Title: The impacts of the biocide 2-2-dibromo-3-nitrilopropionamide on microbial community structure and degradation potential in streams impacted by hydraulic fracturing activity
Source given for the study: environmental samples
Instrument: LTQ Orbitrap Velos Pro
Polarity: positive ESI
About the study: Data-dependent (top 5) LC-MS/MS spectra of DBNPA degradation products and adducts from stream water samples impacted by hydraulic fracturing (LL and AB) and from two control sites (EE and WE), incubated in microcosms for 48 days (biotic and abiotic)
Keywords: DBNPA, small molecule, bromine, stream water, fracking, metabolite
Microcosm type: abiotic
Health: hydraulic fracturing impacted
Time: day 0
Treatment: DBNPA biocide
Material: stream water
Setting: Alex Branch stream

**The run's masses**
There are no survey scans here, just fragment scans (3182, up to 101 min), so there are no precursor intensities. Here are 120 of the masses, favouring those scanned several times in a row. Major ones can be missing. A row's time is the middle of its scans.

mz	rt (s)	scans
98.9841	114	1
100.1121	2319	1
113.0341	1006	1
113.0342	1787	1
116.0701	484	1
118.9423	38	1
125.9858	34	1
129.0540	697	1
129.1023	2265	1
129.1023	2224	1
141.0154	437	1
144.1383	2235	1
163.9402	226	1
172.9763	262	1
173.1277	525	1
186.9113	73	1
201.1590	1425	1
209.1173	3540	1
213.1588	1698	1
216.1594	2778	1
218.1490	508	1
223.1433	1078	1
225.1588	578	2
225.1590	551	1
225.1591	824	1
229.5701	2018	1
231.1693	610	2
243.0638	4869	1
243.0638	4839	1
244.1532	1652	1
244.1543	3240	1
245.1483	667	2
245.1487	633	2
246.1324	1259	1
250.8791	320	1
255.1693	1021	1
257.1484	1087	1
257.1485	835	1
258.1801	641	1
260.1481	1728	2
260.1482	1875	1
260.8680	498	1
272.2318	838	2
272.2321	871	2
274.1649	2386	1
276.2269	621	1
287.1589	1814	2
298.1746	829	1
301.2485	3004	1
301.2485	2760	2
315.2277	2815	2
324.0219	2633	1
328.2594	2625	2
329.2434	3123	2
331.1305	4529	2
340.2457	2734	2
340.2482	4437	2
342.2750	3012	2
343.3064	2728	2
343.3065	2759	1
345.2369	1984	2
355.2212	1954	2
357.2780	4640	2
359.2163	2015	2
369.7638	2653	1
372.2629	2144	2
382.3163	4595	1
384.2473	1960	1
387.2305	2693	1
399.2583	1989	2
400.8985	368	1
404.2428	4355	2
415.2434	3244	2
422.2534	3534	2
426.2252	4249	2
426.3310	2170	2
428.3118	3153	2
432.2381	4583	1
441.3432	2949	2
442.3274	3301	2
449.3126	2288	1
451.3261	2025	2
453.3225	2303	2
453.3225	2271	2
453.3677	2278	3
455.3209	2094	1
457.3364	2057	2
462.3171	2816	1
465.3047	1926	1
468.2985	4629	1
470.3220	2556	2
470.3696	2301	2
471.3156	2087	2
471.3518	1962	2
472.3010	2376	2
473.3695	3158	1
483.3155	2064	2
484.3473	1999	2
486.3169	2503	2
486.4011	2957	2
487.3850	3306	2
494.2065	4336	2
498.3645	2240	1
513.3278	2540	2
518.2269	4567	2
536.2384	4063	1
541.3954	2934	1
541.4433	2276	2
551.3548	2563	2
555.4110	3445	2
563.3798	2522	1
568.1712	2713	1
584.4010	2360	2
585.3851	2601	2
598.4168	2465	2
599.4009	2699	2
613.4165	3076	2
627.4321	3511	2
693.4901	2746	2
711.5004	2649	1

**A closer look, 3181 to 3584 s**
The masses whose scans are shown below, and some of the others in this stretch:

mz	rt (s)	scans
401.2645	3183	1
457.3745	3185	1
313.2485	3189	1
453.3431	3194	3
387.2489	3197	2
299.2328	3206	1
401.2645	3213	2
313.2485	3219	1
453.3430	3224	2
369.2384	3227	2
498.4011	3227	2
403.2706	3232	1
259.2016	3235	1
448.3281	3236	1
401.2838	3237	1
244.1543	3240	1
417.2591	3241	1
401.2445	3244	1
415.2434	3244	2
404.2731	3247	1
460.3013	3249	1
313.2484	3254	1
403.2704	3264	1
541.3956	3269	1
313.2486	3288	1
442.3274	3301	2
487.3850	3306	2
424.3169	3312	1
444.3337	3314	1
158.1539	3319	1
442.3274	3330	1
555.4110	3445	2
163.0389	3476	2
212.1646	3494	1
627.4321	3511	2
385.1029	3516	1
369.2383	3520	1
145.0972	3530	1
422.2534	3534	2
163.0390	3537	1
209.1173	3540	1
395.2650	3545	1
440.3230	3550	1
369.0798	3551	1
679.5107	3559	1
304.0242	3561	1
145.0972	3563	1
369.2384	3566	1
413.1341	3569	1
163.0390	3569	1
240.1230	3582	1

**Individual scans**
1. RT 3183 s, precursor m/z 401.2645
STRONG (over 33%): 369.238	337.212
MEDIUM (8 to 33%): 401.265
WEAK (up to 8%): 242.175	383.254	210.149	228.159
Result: Likely formula C20H36N2O6 ([M+H]+, ion C20H37N2O6+). Estimated probability 0.99.
Structure candidates for C20H36N2O6 [M+H]+, most likely first: 44% COC(=O)CCCCC(=O)NCCCCCCNC(=O)CCCCC(=O)OC; 56% not listed
Peaks: 401.265: C20H37N2O6+ (precursor); 383.254: C20H35N2O5+ loss of H2O; 369.238: C19H33N2O5+ loss of CH4O; 337.212: C18H29N2O4+; 242.175: C13H24NO3+; 228.159: C12H22NO3+; 210.149: C12H20NO2+

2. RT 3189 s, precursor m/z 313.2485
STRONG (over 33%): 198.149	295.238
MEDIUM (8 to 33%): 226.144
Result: Likely formula C17H32N2O3 ([M+H]+, ion C17H33N2O3+). Estimated probability 0.96.
Peaks: 295.238: C17H31N2O2+ loss of H2O; 226.144: C12H20NO3+ loss of C5H13N; 198.149: C11H20NO2+

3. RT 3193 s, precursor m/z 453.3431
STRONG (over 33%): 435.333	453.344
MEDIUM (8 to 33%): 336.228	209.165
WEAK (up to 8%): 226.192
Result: Tentatively O=C1CCCCC(=O)NCCCCCCNC(=O)CCCCC(=O)NCCCCCCN1 (C24H44N4O4, [M+H]+). Estimated probability 0.64.
Structure candidates for C24H44N4O4 [M+H]+, most likely first: 64% O=C1CCCCC(=O)NCCCCCCNC(=O)CCCCC(=O)NCCCCCCN1; 8% O=C1CCCCCNC(=O)CCCCCNC(=O)CCCCCNC(=O)CCCCCN1; 28% not listed
Peaks: 453.344: C24H45N4O4+ (precursor); 435.333: C24H43N4O3+ loss of H2O; 336.228: C18H30N3O3+; 226.192: C12H24N3O+; 209.165: C12H21N2O+

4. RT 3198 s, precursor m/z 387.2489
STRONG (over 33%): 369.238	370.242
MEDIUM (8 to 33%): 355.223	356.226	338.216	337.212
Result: Likely formula C19H34N2O6 ([M+H]+, ion C19H35N2O6+). This scan alone may not settle the call. Estimated probability 0.93.
Structure candidates for C19H34N2O6 [M+H]+, most likely first: 12% COC(=O)CCCCC(=O)NCCCCCCNC(=O)CCCCC(=O)O (in silico); 88% not listed
Peaks: 369.238: C19H33N2O5+ loss of H2O; 355.223: C18H31N2O5+ loss of CH4O; 337.212: C18H29N2O4+

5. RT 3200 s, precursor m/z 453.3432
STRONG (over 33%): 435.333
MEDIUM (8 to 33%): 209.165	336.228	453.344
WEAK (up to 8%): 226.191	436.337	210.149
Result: Tentatively O=C1CCCCC(=O)NCCCCCCNC(=O)CCCCC(=O)NCCCCCCN1 (C24H44N4O4, [M+H]+). Estimated probability 0.65. Likely class: Lactams.
Structure candidates for C24H44N4O4 [M+H]+, most likely first: 65% O=C1CCCCC(=O)NCCCCCCNC(=O)CCCCC(=O)NCCCCCCN1; 8% O=C1CCCCCNC(=O)CCCCCNC(=O)CCCCCNC(=O)CCCCCN1; 27% not listed
Peaks: 453.344: C24H45N4O4+ (precursor); 435.333: C24H43N4O3+ loss of H2O; 336.228: C18H30N3O3+; 226.191: C12H24N3O+; 210.149: C12H20NO2+; 209.165: C12H21N2O+

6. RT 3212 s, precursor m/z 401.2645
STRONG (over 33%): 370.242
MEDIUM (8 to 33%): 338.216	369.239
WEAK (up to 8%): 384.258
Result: Best ion formula, uncertain: C20H37N2O6+. Much of the strong signal is not assigned to this ion.

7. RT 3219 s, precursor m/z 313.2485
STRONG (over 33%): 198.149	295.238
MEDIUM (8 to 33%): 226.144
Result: Likely formula C17H32N2O3 ([M+H]+, ion C17H33N2O3+). Estimated probability 0.96.
Peaks: 295.238: C17H31N2O2+ loss of H2O; 226.144: C12H20NO3+ loss of C5H13N; 198.149: C11H20NO2+

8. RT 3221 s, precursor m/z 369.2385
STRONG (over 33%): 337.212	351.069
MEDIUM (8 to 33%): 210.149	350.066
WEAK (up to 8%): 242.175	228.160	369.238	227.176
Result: Best ion formula, uncertain: C19H33N2O5+. Estimated probability 0.61.
Peaks: 369.238: C19H33N2O5+ (precursor); 337.212: C18H29N2O4+ loss of CH4O; 242.175: C13H24NO3+; 228.160: C12H22NO3+; 227.176: C12H23N2O2+; 210.149: C12H20NO2+

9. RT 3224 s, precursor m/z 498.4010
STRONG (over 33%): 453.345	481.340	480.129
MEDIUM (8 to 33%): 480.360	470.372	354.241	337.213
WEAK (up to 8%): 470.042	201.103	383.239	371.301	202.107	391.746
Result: Precursor loses C2H4 to 470.372, C2H7N to 453.345. No confident formula. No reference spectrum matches.

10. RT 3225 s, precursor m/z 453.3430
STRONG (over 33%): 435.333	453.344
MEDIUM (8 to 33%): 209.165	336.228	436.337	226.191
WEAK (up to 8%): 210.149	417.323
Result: Tentatively O=C1CCCCC(=O)NCCCCCCNC(=O)CCCCC(=O)NCCCCCCN1 (C24H44N4O4, [M+H]+). Estimated probability 0.65.
Structure candidates for C24H44N4O4 [M+H]+, most likely first: 65% O=C1CCCCC(=O)NCCCCCCNC(=O)CCCCC(=O)NCCCCCCN1; 8% O=C1CCCCCNC(=O)CCCCCNC(=O)CCCCCNC(=O)CCCCCN1; 27% not listed
Peaks: 453.344: C24H45N4O4+ (precursor); 435.333: C24H43N4O3+ loss of H2O; 417.323: C24H41N4O2+ loss of 2 H2O; 336.228: C18H30N3O3+; 226.191: C12H24N3O+; 210.149: C12H20NO2+; 209.165: C12H21N2O+

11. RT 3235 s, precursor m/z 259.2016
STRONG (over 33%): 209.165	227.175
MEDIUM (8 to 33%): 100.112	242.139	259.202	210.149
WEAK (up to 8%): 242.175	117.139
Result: Ion formula C13H27N2O3+; adduct and structure open. Estimated probability 0.99.
Peaks: 259.202: C13H27N2O3+ (precursor); 242.175: C13H24NO3+ loss of NH3; 227.175: C12H23N2O2+ loss of CH4O; 210.149: C12H20NO2+; 209.165: C12H21N2O+; 117.139: C6H17N2+; 100.112: C6H14N+

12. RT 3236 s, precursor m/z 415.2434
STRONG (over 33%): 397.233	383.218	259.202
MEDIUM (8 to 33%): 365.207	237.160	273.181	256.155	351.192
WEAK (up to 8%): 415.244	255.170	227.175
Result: Likely formula C20H34N2O7 ([M+H]+, ion C20H35N2O7+). Estimated probability 0.94.
Peaks: 415.244: C20H35N2O7+ (precursor); 397.233: C20H33N2O6+ loss of H2O; 383.218: C19H31N2O6+ loss of CH4O; 365.207: C19H29N2O5+; 351.192: C18H27N2O5+; 273.181: C13H25N2O4+; 259.202: C13H27N2O3+; 256.155: C13H22NO4+; 255.170: C13H23N2O3+; 237.160: C13H21N2O2+; 227.175: C12H23N2O2+

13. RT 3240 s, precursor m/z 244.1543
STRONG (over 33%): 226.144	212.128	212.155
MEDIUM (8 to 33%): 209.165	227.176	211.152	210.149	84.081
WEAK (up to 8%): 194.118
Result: Ion formula C12H22NO4+; adduct and structure open. Estimated probability 0.98.
Peaks: 226.144: C12H20NO3+ loss of H2O; 212.128: C11H18NO3+ loss of CH4O; 194.118: C11H16NO2+; 84.081: C5H10N+

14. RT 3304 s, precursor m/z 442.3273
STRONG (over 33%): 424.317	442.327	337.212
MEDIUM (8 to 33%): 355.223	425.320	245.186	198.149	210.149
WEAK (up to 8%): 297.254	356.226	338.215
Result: Likely formula C23H43N3O5 ([M+H]+, ion C23H44N3O5+). Estimated probability 0.95. Likely class: Fatty Acyls.
Peaks: 442.327: C23H44N3O5+ (precursor); 424.317: C23H42N3O4+ loss of H2O; 355.223: C18H31N2O5+ loss of C5H13N; 297.254: C17H33N2O2+; 245.186: C12H25N2O3+; 210.149: C12H20NO2+; 198.149: C11H20NO2+

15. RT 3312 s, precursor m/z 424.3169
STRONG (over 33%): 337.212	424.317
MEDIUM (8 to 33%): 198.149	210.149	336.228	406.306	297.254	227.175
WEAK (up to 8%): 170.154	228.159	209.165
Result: Likely formula C23H41N3O4 ([M+H]+, ion C23H42N3O4+). Estimated probability 0.87.
Peaks: 424.317: C23H42N3O4+ (precursor); 406.306: C23H40N3O3+ loss of H2O; 337.212: C18H29N2O4+ loss of C5H13N; 336.228: C18H30N3O3+ loss of C5H12O; 297.254: C17H33N2O2+; 228.159: C12H22NO3+; 227.175: C12H23N2O2+; 210.149: C12H20NO2+; 209.165: C12H21N2O+; 198.149: C11H20NO2+; 170.154: C10H20NO+

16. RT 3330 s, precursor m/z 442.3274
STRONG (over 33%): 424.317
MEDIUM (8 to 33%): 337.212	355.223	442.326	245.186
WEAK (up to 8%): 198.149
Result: Likely formula C23H43N3O5 ([M+H]+, ion C23H44N3O5+). Estimated probability 0.95.
Peaks: 442.326: C23H44N3O5+ (precursor); 424.317: C23H42N3O4+ loss of H2O; 355.223: C18H31N2O5+ loss of C5H13N; 245.186: C12H25N2O3+; 198.149: C11H20NO2+

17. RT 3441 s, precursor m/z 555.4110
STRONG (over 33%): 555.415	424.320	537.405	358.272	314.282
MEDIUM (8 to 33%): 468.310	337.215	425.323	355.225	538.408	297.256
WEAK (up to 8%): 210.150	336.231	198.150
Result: Likely formula C29H54N4O6 ([M+H]+, ion C29H55N4O6+). Estimated probability 0.98.
Peaks: 555.415: C29H55N4O6+ (precursor); 468.310: C24H42N3O6+ loss of C5H13N; 337.215: C18H29N2O4+; 297.256: C22H33+; 198.150: C11H20NO2+

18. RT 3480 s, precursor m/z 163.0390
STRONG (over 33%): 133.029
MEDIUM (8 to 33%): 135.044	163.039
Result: Ion formula C9H7O3+; adduct and structure open. Estimated probability 0.97.
Peaks: 163.039: C9H7O3+ (precursor); 135.044: C8H7O2+ loss of CO; 133.029: C8H5O2+ loss of CH2O

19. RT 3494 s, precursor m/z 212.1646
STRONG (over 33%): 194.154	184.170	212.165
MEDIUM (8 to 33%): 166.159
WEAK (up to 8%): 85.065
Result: Ion formula C12H22NO2+; adduct and structure open. Estimated probability 0.99.
Peaks: 212.165: C12H22NO2+ (precursor); 194.154: C12H20NO+ loss of H2O; 184.170: C11H22NO+ loss of CO; 166.159: C11H20N+ loss of CH2O2; 85.065: C5H9O+

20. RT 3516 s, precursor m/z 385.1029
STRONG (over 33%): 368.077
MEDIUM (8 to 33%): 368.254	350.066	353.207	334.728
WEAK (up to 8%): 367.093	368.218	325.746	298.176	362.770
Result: Precursor loses NH3 to 368.077. Tentative formulas, best first: C19H17N2O7+, score 0.80. Assuming C19H17N2O7+: assigned product ions: 368.077 C19H14NO7+, 367.093 C19H15N2O6+, 350.066 C19H12NO6+. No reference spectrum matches.

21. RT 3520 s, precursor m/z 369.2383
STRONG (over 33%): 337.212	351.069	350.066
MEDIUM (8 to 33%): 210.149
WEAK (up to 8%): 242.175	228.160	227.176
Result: Best ion formula, uncertain: C19H33N2O5+. Estimated probability 0.61.
Peaks: 337.212: C18H29N2O4+ loss of CH4O; 242.175: C13H24NO3+; 228.160: C12H22NO3+; 227.176: C12H23N2O2+; 210.149: C12H20NO2+

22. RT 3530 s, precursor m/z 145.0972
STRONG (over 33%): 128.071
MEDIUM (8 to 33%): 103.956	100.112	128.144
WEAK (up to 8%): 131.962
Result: Tentatively Adipamide, NC(=O)CCCCC(N)=O (C6H12N2O2, [M+H]+). Estimated probability 0.63.
Structure candidates for C6H12N2O2 [M+H]+, most likely first: 63% Adipamide, NC(=O)CCCCC(N)=O; 37% not listed
Peaks: 128.071: C6H10NO2+ loss of NH3

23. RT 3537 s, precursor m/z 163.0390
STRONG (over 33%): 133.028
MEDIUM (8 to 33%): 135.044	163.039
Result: Likely formula C9H6O3 ([M+H]+, ion C9H7O3+). Estimated probability 0.75.
Structure candidates for C9H6O3 [M+H]+, most likely first: 7% 4-Methylphthalic anhydride, Cc1ccc2c(c1)C(=O)OC2=O; 5% 1a,7b-dihydrooxireno[2,3-c]isochromen-3-one, O=C1OC2OC2c2ccccc21; 88% not listed
Peaks: 163.039: C9H7O3+ (precursor); 135.044: C8H7O2+ loss of CO; 133.028: C8H5O2+ loss of CH2O

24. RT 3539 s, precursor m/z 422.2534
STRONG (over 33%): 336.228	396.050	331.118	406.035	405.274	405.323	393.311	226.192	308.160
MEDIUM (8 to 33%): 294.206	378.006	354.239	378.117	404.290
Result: Best ion formula, uncertain: C23H36NO6+. Much of the strong signal is not assigned to this ion.

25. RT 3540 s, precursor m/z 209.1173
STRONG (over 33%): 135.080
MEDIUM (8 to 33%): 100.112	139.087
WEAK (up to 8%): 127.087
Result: Likely formula C12H16O3 ([M+H]+, ion C12H17O3+). Estimated probability 0.88.
Peaks: 135.080: C9H11O+ loss of C3H6O2

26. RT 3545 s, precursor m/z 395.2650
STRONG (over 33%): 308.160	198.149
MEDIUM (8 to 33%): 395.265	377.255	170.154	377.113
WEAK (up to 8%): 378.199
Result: Ion formula C20H35N4O4+; adduct and structure open. Estimated probability 0.92.
Peaks: 395.265: C20H35N4O4+ (precursor); 377.255: C20H33N4O3+ loss of H2O; 308.160: C15H22N3O4+ loss of C5H13N; 198.149: C11H20NO2+; 170.154: C10H20NO+

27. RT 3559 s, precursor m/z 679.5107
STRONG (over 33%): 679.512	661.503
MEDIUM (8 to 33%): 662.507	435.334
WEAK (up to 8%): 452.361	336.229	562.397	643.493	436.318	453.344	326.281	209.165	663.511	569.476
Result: Tentatively O=C1CCCCC(=O)NCCCCCCNC(=O)CCCCC(=O)NCCCCCCNC(=O)CCCCC(=O)NCCCCCCN1 (C36H66N6O6, [M+H]+). Estimated probability 0.63.
Structure candidates for C36H66N6O6 [M+H]+, most likely first: 63% O=C1CCCCC(=O)NCCCCCCNC(=O)CCCCC(=O)NCCCCCCNC(=O)CCCCC(=O)NCCCCCCN1; 37% not listed
Peaks: 679.512: C36H67N6O6+ (precursor); 661.503: C36H65N6O5+ loss of H2O; 643.493: C36H63N6O4+ loss of 2 H2O; 562.397: C30H52N5O5+; 453.344: C24H45N4O4+; 452.361: C24H46N5O3+; 436.318: C24H42N3O4+; 435.334: C24H43N4O3+; 336.229: C18H30N3O3+; 326.281: C18H36N3O2+; 209.165: C12H21N2O+

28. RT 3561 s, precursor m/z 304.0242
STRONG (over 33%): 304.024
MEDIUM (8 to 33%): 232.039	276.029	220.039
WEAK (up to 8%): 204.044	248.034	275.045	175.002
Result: Reads as metal adduct ion. Estimated probability 0.57.

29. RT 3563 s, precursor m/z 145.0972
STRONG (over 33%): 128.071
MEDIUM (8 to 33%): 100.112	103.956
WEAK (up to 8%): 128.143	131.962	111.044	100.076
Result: Tentatively Adipamide, NC(=O)CCCCC(N)=O (C6H12N2O2, [M+H]+). Estimated probability 0.64.
Structure candidates for C6H12N2O2 [M+H]+, most likely first: 64% Adipamide, NC(=O)CCCCC(N)=O; 36% not listed
Peaks: 128.071: C6H10NO2+ loss of NH3; 100.076: C5H10NO+ loss of CH3NO

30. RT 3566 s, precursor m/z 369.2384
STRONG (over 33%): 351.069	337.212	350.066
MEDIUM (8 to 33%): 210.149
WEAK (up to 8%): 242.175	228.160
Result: Best ion formula, uncertain: C19H33N2O5+. Much of the strong signal is not assigned to this ion.

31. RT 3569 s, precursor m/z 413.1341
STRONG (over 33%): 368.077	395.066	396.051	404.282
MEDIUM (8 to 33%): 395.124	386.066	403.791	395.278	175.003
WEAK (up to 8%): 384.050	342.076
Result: Precursor loses H2O to 395.124, C2H7N to 368.077. No confident formula. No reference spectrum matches.

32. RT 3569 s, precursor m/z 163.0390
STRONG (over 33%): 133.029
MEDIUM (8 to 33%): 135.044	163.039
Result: Likely formula C9H6O3 ([M+H]+, ion C9H7O3+). Estimated probability 0.75.
Structure candidates for C9H6O3 [M+H]+, most likely first: 7% 4-Methylphthalic anhydride, Cc1ccc2c(c1)C(=O)OC2=O; 5% 1a,7b-dihydrooxireno[2,3-c]isochromen-3-one, O=C1OC2OC2c2ccccc21; 88% not listed
Peaks: 163.039: C9H7O3+ (precursor); 135.044: C8H7O2+ loss of CO; 133.029: C8H5O2+ loss of CH2O

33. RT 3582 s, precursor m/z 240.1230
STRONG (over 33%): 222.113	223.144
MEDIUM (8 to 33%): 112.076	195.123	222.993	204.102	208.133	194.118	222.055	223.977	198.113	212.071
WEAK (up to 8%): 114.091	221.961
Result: Likely formula C12H17NO4 ([M+H]+, ion C12H18NO4+). Estimated probability 0.86.
Peaks: 222.113: C12H16NO3+ loss of H2O; 204.102: C12H14NO2+ loss of 2 H2O; 198.113: C10H16NO3+ loss of C2H2O; 194.118: C11H16NO2+ loss of CH2O2; 114.091: C6H12NO+; 112.076: C6H10NO+

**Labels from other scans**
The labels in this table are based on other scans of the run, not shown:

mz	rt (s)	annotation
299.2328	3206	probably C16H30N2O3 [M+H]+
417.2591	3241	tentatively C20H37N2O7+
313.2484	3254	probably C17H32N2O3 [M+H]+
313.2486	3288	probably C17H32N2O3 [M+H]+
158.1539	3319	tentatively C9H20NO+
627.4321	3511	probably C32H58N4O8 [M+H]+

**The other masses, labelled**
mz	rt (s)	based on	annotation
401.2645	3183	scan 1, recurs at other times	probably C20H36N2O6 [M+H]+ (perhaps background, or a peak's tail)
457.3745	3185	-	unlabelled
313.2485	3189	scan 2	probably C17H32N2O3 [M+H]+
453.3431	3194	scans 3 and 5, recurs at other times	tentatively O=C1CCCCC(=O)NCCCCCCNC(=O)CCCCC(=O)NCCCCCCN1, C24H44N4O4 [M+H]+, usually a lab contaminant (perhaps background, or a peak's tail)
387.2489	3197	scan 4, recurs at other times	probably C19H34N2O6 [M+H]+ (perhaps background, or a peak's tail)
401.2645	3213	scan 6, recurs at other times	tentatively C20H37N2O6+ (the spectrum may be mixed) (perhaps background, or a peak's tail)
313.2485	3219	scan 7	probably C17H32N2O3 [M+H]+
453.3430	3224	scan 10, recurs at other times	tentatively O=C1CCCCC(=O)NCCCCCCNC(=O)CCCCC(=O)NCCCCCCN1, C24H44N4O4 [M+H]+, usually a lab contaminant (perhaps background, or a peak's tail)
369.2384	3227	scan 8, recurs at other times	tentatively C19H33N2O5+ (perhaps background, or a peak's tail)
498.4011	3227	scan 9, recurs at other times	unlabelled (perhaps background, or a peak's tail)
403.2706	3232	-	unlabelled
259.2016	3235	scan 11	C13H27N2O3+
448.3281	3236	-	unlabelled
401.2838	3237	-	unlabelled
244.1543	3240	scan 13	C12H22NO4+
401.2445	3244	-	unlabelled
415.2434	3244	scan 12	probably C20H34N2O7 [M+H]+
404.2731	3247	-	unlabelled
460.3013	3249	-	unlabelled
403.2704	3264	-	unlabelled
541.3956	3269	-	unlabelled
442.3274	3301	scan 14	probably C23H43N3O5 [M+H]+
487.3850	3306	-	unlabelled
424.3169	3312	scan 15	probably C23H41N3O4 [M+H]+
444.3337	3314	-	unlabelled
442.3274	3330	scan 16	probably C23H43N3O5 [M+H]+
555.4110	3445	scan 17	probably C29H54N4O6 [M+H]+
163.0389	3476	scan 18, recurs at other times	C9H7O3+ (perhaps background, or a peak's tail)
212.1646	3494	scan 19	C12H22NO2+
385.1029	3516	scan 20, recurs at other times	unlabelled (perhaps background, or a peak's tail)
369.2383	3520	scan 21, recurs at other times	tentatively C19H33N2O5+ (perhaps background, or a peak's tail)
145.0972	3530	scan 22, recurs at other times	tentatively Adipamide, C6H12N2O2 [M+H]+ (perhaps background, or a peak's tail)
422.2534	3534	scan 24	tentatively C23H36NO6+ (the spectrum may be mixed)
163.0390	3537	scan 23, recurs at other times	probably C9H6O3 [M+H]+ (perhaps background, or a peak's tail)
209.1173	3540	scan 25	probably C12H16O3 [M+H]+
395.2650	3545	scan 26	C20H35N4O4+
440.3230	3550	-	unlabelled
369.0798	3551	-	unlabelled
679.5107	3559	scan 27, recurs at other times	tentatively O=C1CCCCC(=O)NCCCCCCNC(=O)CCCCC(=O)NCCCCCCNC(=O)CCCCC(=O)NCCCCCCN1, C36H66N6O6 [M+H]+, usually a lab contaminant (perhaps background, or a peak's tail)
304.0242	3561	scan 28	probably a metal adduct ion
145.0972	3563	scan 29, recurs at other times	tentatively Adipamide, C6H12N2O2 [M+H]+ (perhaps background, or a peak's tail)
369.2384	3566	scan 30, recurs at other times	tentatively C19H33N2O5+ (the spectrum may be mixed) (perhaps background, or a peak's tail)
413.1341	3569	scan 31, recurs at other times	unlabelled (perhaps background, or a peak's tail)
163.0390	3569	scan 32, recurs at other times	probably C9H6O3 [M+H]+ (perhaps background, or a peak's tail)
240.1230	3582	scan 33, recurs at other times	probably C12H17NO4 [M+H]+ (perhaps background, or a peak's tail)